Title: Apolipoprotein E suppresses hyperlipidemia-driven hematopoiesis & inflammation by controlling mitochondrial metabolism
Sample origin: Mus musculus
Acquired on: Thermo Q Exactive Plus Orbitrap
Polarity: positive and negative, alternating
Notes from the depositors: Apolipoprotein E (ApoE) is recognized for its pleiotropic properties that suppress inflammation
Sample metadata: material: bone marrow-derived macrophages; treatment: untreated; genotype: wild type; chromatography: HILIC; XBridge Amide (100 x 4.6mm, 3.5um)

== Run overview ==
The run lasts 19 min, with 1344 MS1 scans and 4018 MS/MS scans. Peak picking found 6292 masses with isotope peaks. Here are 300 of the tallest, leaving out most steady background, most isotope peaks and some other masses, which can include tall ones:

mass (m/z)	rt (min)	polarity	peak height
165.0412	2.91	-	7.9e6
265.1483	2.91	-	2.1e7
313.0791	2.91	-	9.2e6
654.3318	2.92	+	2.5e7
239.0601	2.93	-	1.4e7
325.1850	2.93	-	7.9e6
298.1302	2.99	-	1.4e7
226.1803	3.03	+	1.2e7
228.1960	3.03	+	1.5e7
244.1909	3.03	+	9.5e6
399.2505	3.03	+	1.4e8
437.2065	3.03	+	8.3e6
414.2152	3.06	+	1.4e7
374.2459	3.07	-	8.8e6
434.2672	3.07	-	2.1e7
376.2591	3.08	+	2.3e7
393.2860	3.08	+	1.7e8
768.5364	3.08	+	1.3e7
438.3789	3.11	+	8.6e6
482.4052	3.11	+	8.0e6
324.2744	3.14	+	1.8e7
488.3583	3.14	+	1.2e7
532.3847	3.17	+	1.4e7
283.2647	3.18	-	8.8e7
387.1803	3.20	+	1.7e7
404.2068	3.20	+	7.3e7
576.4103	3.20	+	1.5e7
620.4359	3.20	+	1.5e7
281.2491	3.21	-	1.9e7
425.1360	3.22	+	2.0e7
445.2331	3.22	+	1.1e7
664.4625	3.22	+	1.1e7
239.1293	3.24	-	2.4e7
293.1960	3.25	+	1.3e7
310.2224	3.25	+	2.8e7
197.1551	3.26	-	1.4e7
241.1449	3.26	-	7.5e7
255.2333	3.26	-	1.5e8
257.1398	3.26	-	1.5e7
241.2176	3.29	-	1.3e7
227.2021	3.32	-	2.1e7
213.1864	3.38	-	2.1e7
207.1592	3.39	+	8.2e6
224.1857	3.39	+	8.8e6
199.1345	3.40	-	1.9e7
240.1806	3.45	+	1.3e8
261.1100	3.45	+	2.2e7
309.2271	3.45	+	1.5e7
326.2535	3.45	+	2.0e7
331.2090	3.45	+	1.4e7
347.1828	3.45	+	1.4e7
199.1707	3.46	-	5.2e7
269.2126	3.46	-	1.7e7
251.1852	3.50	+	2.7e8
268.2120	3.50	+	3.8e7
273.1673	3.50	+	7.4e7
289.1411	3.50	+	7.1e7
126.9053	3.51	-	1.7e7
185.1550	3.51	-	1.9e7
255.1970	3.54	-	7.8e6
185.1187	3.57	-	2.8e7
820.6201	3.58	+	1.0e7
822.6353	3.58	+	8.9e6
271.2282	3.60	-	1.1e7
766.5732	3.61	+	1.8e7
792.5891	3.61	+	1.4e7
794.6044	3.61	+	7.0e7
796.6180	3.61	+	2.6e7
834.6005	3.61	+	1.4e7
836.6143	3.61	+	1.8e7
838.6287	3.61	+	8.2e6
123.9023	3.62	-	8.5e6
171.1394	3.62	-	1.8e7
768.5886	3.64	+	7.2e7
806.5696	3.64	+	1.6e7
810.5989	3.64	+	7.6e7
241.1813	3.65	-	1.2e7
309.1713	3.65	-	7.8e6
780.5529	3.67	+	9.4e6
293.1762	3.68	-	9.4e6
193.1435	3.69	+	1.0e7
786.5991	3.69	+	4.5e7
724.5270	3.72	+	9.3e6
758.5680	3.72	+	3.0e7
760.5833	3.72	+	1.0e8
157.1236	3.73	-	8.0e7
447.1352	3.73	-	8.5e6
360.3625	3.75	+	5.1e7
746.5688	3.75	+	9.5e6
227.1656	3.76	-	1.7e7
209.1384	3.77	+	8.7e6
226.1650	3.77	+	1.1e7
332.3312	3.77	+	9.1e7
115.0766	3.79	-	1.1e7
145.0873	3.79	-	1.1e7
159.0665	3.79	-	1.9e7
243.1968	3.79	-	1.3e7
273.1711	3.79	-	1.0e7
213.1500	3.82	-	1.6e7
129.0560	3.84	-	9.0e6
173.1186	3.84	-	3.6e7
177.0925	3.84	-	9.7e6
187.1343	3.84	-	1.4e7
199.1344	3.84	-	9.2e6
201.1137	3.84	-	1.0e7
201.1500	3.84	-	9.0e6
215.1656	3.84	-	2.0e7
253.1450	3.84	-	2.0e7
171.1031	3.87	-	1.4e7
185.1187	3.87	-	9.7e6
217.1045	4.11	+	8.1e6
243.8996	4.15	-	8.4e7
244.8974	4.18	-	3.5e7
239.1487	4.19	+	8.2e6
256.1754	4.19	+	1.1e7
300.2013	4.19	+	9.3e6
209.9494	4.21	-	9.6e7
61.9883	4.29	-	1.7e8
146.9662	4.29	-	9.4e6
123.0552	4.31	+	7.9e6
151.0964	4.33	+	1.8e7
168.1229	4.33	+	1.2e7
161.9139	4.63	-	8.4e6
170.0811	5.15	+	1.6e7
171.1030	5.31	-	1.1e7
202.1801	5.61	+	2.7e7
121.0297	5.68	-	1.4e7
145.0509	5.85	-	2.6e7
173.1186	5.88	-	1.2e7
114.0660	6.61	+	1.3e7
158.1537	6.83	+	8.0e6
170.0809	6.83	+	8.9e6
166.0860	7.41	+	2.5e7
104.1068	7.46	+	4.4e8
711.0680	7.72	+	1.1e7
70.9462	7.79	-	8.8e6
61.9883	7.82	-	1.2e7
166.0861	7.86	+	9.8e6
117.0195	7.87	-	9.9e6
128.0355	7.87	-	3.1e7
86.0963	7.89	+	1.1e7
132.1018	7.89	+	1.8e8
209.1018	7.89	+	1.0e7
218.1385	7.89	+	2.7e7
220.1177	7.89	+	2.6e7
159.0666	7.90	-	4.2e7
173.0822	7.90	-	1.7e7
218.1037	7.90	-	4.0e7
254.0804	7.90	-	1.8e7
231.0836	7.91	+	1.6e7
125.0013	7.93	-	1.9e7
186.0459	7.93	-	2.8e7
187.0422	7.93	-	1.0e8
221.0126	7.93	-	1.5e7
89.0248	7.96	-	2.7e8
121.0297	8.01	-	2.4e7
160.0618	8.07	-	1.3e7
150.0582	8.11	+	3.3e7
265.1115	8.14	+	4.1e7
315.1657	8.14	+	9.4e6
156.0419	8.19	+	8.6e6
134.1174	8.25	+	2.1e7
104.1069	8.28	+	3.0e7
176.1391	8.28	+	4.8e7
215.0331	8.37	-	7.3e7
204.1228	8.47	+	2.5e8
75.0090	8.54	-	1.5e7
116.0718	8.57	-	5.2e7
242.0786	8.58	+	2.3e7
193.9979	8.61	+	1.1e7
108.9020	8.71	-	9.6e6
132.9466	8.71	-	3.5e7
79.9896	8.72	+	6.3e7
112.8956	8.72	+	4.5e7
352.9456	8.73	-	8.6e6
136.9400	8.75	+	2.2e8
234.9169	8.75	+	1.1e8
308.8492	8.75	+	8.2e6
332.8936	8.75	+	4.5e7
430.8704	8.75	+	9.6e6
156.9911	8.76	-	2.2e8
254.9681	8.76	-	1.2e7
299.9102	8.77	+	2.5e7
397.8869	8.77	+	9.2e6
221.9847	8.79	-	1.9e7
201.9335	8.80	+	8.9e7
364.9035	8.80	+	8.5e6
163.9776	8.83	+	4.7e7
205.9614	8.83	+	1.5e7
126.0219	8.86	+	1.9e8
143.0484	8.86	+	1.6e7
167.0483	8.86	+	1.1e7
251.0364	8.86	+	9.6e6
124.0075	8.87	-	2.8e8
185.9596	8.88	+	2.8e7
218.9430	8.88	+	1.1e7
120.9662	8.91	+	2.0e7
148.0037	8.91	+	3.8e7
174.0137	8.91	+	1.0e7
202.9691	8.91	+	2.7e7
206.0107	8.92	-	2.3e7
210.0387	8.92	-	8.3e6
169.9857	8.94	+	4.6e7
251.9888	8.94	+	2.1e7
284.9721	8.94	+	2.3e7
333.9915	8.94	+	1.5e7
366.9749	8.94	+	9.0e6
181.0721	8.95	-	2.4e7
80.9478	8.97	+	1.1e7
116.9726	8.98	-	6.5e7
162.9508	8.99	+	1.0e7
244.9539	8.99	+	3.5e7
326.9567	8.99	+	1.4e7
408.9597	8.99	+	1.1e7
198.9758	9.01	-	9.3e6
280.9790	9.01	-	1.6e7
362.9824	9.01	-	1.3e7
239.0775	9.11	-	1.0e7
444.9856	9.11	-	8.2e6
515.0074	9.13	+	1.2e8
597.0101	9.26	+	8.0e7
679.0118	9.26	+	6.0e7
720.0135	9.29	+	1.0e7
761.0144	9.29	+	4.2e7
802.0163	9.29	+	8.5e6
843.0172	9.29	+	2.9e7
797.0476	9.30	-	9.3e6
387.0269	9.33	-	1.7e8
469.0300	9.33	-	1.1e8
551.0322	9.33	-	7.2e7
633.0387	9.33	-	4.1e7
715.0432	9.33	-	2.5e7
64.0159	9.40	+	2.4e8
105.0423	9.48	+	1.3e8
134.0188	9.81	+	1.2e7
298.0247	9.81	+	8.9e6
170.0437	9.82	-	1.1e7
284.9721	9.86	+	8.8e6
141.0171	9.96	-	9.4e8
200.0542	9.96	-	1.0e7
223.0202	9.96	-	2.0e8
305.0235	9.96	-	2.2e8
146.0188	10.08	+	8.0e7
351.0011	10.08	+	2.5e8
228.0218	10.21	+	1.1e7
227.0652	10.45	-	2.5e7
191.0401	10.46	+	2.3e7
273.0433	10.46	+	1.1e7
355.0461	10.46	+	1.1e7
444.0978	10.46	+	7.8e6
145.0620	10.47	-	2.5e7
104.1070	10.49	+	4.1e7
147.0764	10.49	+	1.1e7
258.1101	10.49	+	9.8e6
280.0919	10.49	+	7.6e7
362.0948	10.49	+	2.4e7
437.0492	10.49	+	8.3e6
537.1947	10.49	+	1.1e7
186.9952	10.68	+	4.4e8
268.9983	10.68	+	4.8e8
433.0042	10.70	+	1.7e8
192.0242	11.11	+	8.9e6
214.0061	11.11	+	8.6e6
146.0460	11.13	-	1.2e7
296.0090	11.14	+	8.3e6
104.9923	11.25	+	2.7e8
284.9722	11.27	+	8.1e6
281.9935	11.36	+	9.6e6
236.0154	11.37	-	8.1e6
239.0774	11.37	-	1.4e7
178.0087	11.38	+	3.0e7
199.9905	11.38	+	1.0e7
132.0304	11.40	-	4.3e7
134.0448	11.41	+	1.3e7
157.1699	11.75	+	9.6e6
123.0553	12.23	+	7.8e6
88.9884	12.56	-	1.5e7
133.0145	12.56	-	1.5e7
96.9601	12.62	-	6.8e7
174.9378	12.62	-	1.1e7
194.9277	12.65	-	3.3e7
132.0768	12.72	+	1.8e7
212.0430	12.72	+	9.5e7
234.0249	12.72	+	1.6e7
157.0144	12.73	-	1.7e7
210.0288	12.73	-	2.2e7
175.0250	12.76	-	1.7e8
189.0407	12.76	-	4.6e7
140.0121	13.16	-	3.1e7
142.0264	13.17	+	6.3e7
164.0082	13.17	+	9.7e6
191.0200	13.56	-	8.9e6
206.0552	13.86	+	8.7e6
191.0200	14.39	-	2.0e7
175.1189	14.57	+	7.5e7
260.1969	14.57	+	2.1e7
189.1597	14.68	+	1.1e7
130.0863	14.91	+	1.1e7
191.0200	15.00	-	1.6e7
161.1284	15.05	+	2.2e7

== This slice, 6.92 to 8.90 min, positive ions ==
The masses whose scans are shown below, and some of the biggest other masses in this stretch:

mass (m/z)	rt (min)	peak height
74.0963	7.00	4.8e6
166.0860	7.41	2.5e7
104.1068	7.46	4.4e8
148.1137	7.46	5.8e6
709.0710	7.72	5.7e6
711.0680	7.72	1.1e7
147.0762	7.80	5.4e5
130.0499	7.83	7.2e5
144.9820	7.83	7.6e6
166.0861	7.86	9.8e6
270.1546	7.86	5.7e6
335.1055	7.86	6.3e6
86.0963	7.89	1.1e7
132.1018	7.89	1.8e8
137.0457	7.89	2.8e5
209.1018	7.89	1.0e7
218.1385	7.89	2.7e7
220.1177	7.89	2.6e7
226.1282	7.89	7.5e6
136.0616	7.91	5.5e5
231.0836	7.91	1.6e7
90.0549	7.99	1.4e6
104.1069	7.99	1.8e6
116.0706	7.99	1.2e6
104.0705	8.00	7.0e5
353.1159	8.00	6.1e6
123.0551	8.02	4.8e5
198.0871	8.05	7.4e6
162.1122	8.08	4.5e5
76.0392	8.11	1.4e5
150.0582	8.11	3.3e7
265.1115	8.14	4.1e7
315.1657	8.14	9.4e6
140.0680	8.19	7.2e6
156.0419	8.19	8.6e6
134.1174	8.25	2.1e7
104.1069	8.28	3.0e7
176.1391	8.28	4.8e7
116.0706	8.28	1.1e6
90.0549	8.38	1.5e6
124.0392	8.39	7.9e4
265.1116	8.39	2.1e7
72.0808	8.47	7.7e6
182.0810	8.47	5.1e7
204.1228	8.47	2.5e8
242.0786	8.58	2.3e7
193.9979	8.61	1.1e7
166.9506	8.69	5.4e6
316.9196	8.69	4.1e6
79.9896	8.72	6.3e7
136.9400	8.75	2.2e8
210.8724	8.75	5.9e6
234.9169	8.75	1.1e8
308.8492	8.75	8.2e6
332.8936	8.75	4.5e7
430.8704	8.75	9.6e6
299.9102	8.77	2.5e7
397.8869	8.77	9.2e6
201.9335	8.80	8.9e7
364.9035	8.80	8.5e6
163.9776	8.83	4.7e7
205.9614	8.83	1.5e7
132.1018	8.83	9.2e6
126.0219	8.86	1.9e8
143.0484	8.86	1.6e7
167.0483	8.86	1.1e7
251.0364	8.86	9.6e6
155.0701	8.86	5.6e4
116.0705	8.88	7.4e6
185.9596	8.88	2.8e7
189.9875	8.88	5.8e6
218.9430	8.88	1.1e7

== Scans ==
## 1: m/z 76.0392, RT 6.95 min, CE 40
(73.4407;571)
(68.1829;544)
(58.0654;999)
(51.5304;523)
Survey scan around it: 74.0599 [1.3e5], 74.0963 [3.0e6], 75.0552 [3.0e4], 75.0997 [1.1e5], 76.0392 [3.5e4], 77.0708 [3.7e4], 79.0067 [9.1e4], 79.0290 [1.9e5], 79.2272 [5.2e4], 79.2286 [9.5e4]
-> Tentative composition C2H6NO2+. A better scan would help confirm this. Much of the strong signal is not assigned to this ion.

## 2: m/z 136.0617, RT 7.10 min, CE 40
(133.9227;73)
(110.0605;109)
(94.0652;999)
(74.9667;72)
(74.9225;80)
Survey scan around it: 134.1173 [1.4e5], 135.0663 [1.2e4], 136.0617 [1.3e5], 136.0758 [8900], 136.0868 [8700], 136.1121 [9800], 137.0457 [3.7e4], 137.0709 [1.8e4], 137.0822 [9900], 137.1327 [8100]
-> Tentative composition C5H6N5+. Much of the strong signal is not assigned to this ion.

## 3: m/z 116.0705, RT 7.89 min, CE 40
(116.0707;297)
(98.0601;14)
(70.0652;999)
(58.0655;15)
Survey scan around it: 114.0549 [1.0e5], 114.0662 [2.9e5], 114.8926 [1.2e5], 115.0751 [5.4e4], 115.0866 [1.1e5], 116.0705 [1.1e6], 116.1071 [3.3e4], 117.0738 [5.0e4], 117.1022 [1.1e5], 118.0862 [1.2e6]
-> Likely formula C5H9NO2 ([M+H]+, ion C5H10NO2+). Likely class: Carboxylic acids and derivatives.
Candidates for C5H9NO2 [M+H]+, with the chance of each: Proline, O=C(O)C1CCCN1 (0.36); 3-amino-4,4-dimethyloxetan-2-one, CC1(C)OC(=O)C1N (0.04); none of these (0.60)
Annotated peaks: 116.0707 precursor; 70.0652 C4H8N+

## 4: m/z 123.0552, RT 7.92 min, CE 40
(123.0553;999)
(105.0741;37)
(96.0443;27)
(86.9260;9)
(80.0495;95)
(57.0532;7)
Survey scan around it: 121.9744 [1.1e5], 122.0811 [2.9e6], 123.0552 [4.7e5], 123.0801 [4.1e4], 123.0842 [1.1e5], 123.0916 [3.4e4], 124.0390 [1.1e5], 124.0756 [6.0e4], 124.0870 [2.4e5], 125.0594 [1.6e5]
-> Tentatively Nicotinamide, NC(=O)c1cccnc1 or a related isomer (C6H6N2O, [M+H]+). Likely class: Pyridines and derivatives.
Candidates for C6H6N2O [M+H]+, with the chance of each: Nicotinamide, NC(=O)c1cccnc1 (0.45); Isonicotinamide, NC(=O)c1ccncc1 (0.03); none of these (0.52)
Annotated peaks: 123.0553 precursor; 96.0443 C5H6NO+; 80.0495 C5H6N+

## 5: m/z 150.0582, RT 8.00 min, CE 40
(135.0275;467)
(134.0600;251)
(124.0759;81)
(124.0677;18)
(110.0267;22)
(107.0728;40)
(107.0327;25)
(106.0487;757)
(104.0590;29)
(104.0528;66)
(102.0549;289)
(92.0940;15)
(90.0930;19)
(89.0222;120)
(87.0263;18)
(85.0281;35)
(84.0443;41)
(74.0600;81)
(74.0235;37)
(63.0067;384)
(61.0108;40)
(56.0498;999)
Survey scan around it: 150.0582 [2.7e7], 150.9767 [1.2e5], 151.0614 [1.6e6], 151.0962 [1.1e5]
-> Likely Methionine, CSCCC(N)C(=O)O (C5H11NO2S, [M+H]+). Much of the strong signal is not assigned to this ion.

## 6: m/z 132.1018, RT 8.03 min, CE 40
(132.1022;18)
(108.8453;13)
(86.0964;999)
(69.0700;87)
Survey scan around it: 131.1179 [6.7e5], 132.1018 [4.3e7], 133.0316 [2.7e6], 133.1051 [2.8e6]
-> Likely formula C6H13NO2 ([M+H]+, ion C6H14NO2+).
Candidates for C6H13NO2 [M+H]+, with the chance of each: Leucine, CC(C)CC(N)C(=O)O (0.16); Isoleucine, CCC(C)C(N)C(=O)O (0.09); Norleucine, CCCCC(N)C(=O)O (0.05); none of these (0.70)
Annotated peaks: 132.1022 precursor; 86.0964 C5H12N+; 69.0700 C5H9+

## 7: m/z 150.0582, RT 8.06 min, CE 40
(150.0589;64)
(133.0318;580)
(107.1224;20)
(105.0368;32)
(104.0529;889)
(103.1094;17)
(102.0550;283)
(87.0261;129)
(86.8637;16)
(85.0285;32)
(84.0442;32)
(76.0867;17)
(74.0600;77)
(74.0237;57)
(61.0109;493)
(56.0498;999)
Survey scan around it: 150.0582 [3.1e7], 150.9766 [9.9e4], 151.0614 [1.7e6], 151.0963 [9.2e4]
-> Methionine, C5H11NO2S, [M+H]+, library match (level 2). SMILES CSCCC(N)C(=O)O.
Annotated peaks: 150.0589 precursor; 133.0318 C5H9O2S+; 105.0368 C4H9OS+; 104.0529 C4H10NS+; 102.0550 C4H8NO2+; 87.0261 C4H7S+; 85.0285 C4H5O2+; 84.0442 C4H6NO+; 74.0600 C3H8NO+; 74.0237 C2H4NO2+; 61.0109 C2H5S+; 56.0498 C3H6N+

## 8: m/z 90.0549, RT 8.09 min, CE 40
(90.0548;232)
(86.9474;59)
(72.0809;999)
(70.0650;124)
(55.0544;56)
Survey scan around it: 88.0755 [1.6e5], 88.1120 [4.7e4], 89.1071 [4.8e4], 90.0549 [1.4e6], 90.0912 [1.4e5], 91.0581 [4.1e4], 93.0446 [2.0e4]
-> The ion is C3H8NO2+. Much of the strong signal is not assigned to this ion.

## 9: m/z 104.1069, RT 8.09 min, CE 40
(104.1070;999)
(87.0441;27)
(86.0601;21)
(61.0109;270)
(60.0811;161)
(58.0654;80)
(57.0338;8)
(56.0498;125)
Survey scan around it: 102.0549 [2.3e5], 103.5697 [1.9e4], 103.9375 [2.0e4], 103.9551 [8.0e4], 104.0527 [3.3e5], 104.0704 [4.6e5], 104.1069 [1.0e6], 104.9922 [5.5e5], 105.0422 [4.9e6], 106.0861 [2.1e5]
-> The ion is C5H14NO+. Likely class: Organonitrogen compounds.
Annotated peaks: 104.1070 precursor; 60.0811 C3H10N+; 58.0654 C3H8N+; 56.0498 C3H6N+

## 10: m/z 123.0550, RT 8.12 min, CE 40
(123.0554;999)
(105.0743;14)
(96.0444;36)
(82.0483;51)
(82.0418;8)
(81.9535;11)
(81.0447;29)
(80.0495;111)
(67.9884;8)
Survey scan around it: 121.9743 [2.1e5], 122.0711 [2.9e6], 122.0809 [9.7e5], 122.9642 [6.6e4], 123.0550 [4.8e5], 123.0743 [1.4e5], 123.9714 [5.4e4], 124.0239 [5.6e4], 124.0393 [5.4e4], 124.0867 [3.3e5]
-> Tentatively Nicotinamide, NC(=O)c1cccnc1 or a related isomer (C6H6N2O, [M+H]+).
Candidates for C6H6N2O [M+H]+, with the chance of each: Nicotinamide, NC(=O)c1cccnc1 (0.43); Isonicotinamide, NC(=O)c1ccncc1 (0.03); none of these (0.54)
Annotated peaks: 123.0554 precursor; 96.0444 C5H6NO+; 81.0447 C4H5N2+; 80.0495 C5H6N+

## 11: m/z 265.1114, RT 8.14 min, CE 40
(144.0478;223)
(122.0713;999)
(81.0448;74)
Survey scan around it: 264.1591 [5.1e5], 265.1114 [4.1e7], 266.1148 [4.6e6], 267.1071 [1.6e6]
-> The ion is C12H17N4OS+.
Annotated peaks: 144.0478 C6H10NOS+; 122.0713 C6H8N3+; 81.0448 C4H5N2+

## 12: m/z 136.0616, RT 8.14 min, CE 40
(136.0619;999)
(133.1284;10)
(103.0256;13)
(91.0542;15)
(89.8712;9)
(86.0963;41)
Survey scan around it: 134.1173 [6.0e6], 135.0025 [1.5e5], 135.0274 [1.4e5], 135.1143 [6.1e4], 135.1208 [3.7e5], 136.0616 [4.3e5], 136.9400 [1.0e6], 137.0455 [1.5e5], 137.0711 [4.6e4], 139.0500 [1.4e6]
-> Tentative composition C5H6N5+.

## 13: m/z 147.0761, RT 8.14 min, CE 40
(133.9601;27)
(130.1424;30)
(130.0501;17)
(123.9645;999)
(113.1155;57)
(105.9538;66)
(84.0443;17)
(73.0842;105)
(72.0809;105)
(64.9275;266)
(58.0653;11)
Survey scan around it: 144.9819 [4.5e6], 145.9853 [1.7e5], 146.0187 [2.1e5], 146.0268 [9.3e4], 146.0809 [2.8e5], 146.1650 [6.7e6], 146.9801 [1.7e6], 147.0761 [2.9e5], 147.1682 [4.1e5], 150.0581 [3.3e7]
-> The ion is C5H11N2O3+. Much of the strong signal is not assigned to this ion. The spectrum may be mixed.

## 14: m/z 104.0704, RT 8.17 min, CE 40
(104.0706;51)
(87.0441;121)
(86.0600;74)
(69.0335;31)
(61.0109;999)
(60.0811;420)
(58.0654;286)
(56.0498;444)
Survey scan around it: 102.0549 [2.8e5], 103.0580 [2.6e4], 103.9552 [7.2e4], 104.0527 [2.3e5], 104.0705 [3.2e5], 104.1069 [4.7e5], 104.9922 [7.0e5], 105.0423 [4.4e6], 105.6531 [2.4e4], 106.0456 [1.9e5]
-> The ion is C4H10NO2+. Likely class: Carboxylic acids and derivatives. The spectrum may be mixed.
Annotated peaks: 104.0706 precursor; 87.0441 C4H7O2+; 86.0600 C4H8NO+; 60.0811 C3H10N+; 58.0654 C3H8N+; 56.0498 C3H6N+

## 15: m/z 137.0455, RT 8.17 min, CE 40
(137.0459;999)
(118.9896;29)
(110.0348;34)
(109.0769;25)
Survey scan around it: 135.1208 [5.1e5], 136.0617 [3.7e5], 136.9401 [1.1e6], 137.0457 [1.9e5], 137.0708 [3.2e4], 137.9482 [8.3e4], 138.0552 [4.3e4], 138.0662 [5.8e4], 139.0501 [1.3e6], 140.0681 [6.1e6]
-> Tentative composition C5H5N4O+. The spectrum may be mixed.

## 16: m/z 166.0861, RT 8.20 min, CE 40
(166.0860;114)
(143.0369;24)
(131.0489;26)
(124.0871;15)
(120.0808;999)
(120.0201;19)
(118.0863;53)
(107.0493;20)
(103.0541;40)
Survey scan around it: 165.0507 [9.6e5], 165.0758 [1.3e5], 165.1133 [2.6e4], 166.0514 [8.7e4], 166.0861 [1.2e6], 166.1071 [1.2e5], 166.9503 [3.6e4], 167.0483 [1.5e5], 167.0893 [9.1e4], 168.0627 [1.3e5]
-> Likely Phenylalanine, NC(Cc1ccccc1)C(=O)O (C9H11NO2, [M+H]+).
Candidates for C9H11NO2 [M+H]+, with the chance of each: Phenylalanine, NC(Cc1ccccc1)C(=O)O (0.78); none of these (0.22)
Annotated peaks: 166.0860 precursor; 120.0808 C8H10N+ phenylalanine immonium

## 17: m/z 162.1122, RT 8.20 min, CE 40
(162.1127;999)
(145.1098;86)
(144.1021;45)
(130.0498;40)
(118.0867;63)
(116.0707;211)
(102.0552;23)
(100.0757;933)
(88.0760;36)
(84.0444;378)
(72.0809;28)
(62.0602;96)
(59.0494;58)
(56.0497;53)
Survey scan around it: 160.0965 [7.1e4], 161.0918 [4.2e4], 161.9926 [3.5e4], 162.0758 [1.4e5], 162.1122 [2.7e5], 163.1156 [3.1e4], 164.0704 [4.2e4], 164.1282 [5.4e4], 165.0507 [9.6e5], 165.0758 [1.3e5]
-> The ion is C7H16NO3+.
Annotated peaks: 162.1127 precursor; 144.1021 C7H14NO2+; 118.0867 C5H12NO2+; 116.0707 C5H10NO2+; 100.0757 C5H10NO+; 84.0444 C4H6NO+; 62.0602 C2H8NO+; 59.0494 C3H7O+; 56.0497 C3H6N+

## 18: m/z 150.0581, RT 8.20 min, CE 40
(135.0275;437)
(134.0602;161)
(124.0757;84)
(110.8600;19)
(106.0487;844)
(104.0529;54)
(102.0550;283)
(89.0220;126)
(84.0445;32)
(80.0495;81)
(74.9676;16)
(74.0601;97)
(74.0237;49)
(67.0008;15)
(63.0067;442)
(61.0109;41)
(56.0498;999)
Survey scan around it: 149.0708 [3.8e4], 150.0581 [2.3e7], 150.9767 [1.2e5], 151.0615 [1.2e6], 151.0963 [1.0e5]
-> [M+H]+ of C5H11NO2S: Methionine, CSCCC(N)C(=O)O. Much of the strong signal is not assigned to this ion.

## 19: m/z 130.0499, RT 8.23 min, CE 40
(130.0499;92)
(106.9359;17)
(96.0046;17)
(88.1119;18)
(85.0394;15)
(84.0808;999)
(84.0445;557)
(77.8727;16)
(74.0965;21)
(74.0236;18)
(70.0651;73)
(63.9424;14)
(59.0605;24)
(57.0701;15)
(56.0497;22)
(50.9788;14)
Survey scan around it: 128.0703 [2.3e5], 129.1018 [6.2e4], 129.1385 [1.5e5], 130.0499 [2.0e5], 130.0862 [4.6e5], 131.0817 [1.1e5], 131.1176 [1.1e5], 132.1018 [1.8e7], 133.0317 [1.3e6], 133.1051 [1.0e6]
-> The ion is C5H8NO3+. The spectrum may be mixed.

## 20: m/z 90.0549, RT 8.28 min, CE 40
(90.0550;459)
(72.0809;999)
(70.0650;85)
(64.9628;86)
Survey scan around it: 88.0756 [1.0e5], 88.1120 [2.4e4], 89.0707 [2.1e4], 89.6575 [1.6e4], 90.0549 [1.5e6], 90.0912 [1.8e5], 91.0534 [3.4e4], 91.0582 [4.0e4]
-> The ion is C3H8NO2+. A better scan would help confirm this.

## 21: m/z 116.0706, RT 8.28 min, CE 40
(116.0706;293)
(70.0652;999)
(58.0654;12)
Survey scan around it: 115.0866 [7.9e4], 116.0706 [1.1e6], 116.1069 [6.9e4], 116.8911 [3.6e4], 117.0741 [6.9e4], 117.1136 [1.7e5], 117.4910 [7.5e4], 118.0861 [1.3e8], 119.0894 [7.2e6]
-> [M+H]+ of C5H9NO2; probably Proline, O=C(O)C1CCCN1 or a near isomer. Likely class: Carboxylic acids and derivatives.
Candidates for C5H9NO2 [M+H]+, with the chance of each: Proline, O=C(O)C1CCCN1 (0.49); none of these (0.51)
Annotated peaks: 116.0706 precursor; 70.0652 C4H8N+

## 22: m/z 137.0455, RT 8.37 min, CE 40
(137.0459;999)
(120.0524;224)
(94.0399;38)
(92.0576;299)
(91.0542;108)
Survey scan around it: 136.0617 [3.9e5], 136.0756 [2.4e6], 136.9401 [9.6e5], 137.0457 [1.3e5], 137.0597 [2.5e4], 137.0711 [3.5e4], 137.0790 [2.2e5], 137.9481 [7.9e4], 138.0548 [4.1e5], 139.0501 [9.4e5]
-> Tentative composition C5H5N4O+. This spectrum alone may not be enough to confirm it. The spectrum may be mixed.

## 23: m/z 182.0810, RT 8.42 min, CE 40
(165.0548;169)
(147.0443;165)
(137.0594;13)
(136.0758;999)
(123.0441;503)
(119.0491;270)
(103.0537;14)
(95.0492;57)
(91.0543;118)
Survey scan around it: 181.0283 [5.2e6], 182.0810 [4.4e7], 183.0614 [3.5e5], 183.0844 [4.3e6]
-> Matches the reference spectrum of Tyrosine. Formula C9H11NO3, ion [M+H]+, structure c1(CC(N)C(=O)O)ccc(O)cc1. No standard was run, so an isomer is possible.
Annotated peaks: 165.0548 C9H9O3+; 147.0443 C9H7O2+; 136.0758 C8H10NO+; 123.0441 C7H7O2+; 119.0491 C8H7O+; 95.0492 C6H7O+; 91.0543 C7H7+

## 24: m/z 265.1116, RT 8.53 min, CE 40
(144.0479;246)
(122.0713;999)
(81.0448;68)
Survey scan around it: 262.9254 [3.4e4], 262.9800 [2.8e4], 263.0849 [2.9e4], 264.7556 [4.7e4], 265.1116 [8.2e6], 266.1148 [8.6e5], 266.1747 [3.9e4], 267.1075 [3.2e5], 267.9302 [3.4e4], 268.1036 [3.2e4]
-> The ion is C12H17N4OS+. Likely class: Diazines.
Annotated peaks: 144.0479 C6H10NOS+; 122.0713 C6H8N3+; 81.0448 C4H5N2+

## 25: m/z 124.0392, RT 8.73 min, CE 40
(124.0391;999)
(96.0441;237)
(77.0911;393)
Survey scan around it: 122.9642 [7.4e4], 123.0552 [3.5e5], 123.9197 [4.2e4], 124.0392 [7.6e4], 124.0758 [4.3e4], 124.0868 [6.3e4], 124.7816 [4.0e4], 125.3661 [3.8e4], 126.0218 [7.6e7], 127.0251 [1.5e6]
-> Tentative composition C6H6NO2+. A better scan would help confirm this. The spectrum may be mixed.

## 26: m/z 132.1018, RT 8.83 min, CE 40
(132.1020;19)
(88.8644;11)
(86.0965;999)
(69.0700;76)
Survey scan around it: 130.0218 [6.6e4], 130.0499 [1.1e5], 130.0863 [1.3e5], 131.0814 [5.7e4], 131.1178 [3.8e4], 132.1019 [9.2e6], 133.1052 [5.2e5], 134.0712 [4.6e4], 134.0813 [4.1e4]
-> Likely formula C6H13NO2 ([M+H]+, ion C6H14NO2+). Likely class: Carboxylic acids and derivatives.
Candidates for C6H13NO2 [M+H]+, with the chance of each: Leucine, CC(C)CC(N)C(=O)O (0.14); Isoleucine, CCC(C)C(N)C(=O)O (0.10); CCCC(C)(N)C(=O)O (0.04); Norleucine, CCCCC(N)C(=O)O (0.04); none of these (0.68)
Annotated peaks: 132.1020 precursor; 86.0965 C5H12N+; 69.0700 C5H9+

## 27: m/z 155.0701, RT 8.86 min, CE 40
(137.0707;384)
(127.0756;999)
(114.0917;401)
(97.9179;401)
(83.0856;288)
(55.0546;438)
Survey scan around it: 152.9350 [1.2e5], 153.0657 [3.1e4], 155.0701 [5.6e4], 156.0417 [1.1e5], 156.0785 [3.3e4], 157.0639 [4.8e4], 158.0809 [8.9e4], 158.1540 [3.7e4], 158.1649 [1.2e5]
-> Tentative composition C8H11O3+.
Candidates for C8H10O3 [M+H]+, with the chance of each: 2-acetyl-4,5-dimethylfuran-3-one, CC(=O)C1OC(C)=C(C)C1=O (0.14); 4-acetyl-5-oxohex-3-enal, CC(=O)C(=CCC=O)C(C)=O (0.05); none of these (0.81)
Annotated peaks: 127.0756 C7H11O2+; 83.0856 C6H11+; 55.0546 C4H7+

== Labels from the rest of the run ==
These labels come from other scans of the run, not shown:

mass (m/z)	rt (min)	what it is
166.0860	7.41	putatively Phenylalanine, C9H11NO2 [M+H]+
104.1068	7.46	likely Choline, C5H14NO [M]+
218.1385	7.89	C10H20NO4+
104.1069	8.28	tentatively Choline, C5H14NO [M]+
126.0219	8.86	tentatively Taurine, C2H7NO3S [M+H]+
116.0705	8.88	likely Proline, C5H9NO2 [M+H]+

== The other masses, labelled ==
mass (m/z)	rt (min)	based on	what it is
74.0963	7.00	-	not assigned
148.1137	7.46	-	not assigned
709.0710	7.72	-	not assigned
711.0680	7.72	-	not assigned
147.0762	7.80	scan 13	probably C5H11N2O3+ (the spectrum may be mixed)
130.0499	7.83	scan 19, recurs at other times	probably C5H8NO3+ (the spectrum may be mixed) (perhaps background, or a peak's tail)
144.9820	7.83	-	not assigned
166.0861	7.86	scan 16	likely Phenylalanine, C9H11NO2 [M+H]+
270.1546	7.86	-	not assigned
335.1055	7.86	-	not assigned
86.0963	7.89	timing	probably an in-source fragment of the molecule that gives 132.1018 (C6H13NO2)
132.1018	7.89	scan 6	probably C6H13NO2 [M+H]+
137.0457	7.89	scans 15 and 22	tentatively C5H5N4O+ (the spectrum may be mixed)
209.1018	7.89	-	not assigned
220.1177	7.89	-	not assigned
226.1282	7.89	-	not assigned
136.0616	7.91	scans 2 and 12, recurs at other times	tentatively C5H6N5+ (the spectrum may be mixed) (perhaps background, or a peak's tail)
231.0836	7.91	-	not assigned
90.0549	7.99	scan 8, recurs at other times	probably C3H8NO2+ (the spectrum may be mixed) (perhaps background, or a peak's tail)
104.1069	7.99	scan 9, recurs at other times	C5H14NO+ (perhaps background, or a peak's tail)
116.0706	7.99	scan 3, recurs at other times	probably C5H9NO2 [M+H]+ (perhaps background, or a peak's tail)
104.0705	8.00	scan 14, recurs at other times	C4H10NO2+ (the spectrum may be mixed) (perhaps background, or a peak's tail)
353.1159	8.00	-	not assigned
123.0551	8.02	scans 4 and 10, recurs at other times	tentatively Nicotinamide or an isomer, C6H6N2O [M+H]+ (perhaps background, or a peak's tail)
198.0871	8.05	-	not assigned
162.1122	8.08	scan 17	C7H16NO3+
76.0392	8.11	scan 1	tentatively C2H6NO2+ (the spectrum may be mixed)
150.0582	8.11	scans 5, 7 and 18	likely Methionine, C5H11NO2S [M+H]+ (the spectrum may be mixed)
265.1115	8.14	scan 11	C12H17N4OS+
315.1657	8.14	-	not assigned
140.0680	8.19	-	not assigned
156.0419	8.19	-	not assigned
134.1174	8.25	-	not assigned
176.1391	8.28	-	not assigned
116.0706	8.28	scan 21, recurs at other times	likely Proline or an isomer, C5H9NO2 [M+H]+ (perhaps background, or a peak's tail)
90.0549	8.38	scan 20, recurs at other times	probably C3H8NO2+ (perhaps background, or a peak's tail)
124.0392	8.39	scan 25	tentatively C6H6NO2+ (the spectrum may be mixed)
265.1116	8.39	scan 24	C12H17N4OS+
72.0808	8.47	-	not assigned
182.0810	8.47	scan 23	putatively Tyrosine, C9H11NO3 [M+H]+
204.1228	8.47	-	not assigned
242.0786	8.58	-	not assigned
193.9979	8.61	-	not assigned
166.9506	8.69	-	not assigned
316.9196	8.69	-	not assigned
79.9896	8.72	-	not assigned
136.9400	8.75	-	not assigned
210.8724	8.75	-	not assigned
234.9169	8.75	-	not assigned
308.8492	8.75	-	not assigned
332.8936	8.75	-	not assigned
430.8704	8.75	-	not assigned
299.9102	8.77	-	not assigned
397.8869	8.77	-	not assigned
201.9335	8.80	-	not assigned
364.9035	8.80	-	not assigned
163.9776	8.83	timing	probably [M+K]+ of the molecule that gives 126.0219 (tentatively Taurine)
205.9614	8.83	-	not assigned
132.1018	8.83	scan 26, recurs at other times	probably C6H13NO2 [M+H]+ (perhaps background, or a peak's tail)
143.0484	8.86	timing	probably [M+NH4]+ of the molecule that gives 126.0219 (tentatively Taurine)
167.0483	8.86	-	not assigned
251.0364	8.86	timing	probably [2M+H]+ of the molecule that gives 126.0219 (tentatively Taurine)
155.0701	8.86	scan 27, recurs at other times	tentatively C8H11O3+ (perhaps background, or a peak's tail)
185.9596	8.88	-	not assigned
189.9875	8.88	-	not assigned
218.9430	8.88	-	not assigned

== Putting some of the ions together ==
- At 7.89 min, 2 masses probably come from one molecule, C6H13NO2: 132.1018 [M+H]+ and 86.0963 fragment.
- At 8.86 min, 4 masses probably come from one molecule, tentatively Taurine (C2H7NO3S): 126.0219 [M+H]+, 143.0484 [M+NH4]+, 163.9776 [M+K]+ and 251.0364 [2M+H]+.